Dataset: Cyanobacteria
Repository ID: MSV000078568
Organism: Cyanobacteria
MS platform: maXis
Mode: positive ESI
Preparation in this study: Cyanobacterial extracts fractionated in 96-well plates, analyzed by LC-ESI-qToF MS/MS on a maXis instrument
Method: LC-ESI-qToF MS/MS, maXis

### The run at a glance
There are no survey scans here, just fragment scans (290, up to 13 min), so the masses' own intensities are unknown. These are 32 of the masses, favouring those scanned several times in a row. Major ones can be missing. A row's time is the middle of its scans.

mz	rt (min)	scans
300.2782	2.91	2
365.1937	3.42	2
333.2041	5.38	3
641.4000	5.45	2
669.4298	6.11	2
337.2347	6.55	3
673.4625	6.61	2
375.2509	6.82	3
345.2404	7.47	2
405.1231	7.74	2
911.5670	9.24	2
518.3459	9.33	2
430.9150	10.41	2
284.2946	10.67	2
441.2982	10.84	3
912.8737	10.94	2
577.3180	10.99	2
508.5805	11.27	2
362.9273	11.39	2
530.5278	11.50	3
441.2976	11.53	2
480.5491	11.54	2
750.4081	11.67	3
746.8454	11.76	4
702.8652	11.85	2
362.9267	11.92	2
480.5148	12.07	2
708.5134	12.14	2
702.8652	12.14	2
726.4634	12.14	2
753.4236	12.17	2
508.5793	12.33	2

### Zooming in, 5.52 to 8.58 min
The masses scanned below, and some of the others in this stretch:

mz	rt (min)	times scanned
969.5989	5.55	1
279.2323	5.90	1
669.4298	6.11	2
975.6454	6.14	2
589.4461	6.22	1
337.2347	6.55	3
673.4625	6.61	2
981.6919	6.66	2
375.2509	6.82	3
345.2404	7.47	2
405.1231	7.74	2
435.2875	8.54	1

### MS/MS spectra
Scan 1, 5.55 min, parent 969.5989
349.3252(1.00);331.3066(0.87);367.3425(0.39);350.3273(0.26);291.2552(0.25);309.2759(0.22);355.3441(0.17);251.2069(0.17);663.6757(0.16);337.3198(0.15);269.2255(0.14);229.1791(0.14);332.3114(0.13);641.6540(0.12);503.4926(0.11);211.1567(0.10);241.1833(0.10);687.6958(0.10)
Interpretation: Tentative composition C50H81N8O11+. A better scan would help confirm this. Confidence 0.67.
Peaks: 367.3425 C21H43N4O+; 355.3441 C20H43N4O+; 337.3198 C21H41N2O+; 269.2255 C20H29+; 251.2069 C10H27N4O3+

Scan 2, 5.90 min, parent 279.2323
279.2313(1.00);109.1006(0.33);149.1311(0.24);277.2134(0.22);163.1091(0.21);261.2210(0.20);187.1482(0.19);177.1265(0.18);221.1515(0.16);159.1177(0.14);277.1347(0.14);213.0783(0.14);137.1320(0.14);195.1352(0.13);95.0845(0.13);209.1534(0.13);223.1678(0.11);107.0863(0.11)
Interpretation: Ion formula C18H31O2+; adduct and structure open.

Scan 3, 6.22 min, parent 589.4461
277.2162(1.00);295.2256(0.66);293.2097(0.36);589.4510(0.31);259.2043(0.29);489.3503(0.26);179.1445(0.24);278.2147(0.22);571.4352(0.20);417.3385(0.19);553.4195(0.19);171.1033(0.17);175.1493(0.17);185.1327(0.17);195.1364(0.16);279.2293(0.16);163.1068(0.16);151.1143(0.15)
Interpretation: Tentative composition C36H61O6+. Confidence 0.81.
Peaks: 589.4510 C36H61O6+ (precursor); 571.4352 C36H59O5+ (loss of H2O); 553.4195 C36H57O4+ (loss of 2 H2O); 417.3385 C27H45O3+; 295.2256 C18H31O3+; 293.2097 C18H29O3+; 279.2293 C18H31O2+; 277.2162 C18H29O2+; 259.2043 C18H27O+; 195.1364 C12H19O2+; 185.1327 C14H17+; 179.1445 C12H19O+; 175.1493 C13H19+; 171.1033 C9H15O3+

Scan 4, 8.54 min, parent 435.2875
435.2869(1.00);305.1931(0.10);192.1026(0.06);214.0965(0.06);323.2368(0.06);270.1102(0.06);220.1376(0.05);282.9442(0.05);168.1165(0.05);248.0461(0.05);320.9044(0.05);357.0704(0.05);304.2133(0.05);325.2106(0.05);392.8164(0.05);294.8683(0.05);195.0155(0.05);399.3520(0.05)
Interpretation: Tentative composition C24H44KO4+. Another ion of the same compound would help confirm this.

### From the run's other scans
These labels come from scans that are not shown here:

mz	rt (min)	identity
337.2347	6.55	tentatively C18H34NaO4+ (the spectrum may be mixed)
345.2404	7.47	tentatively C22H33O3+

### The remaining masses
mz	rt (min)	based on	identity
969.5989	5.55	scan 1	tentatively C50H81N8O11+
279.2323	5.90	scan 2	probably C18H31O2+
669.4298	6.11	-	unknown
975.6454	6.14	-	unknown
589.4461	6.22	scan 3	tentatively C36H61O6+
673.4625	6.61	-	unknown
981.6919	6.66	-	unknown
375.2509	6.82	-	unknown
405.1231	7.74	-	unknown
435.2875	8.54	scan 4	tentatively C24H44KO4+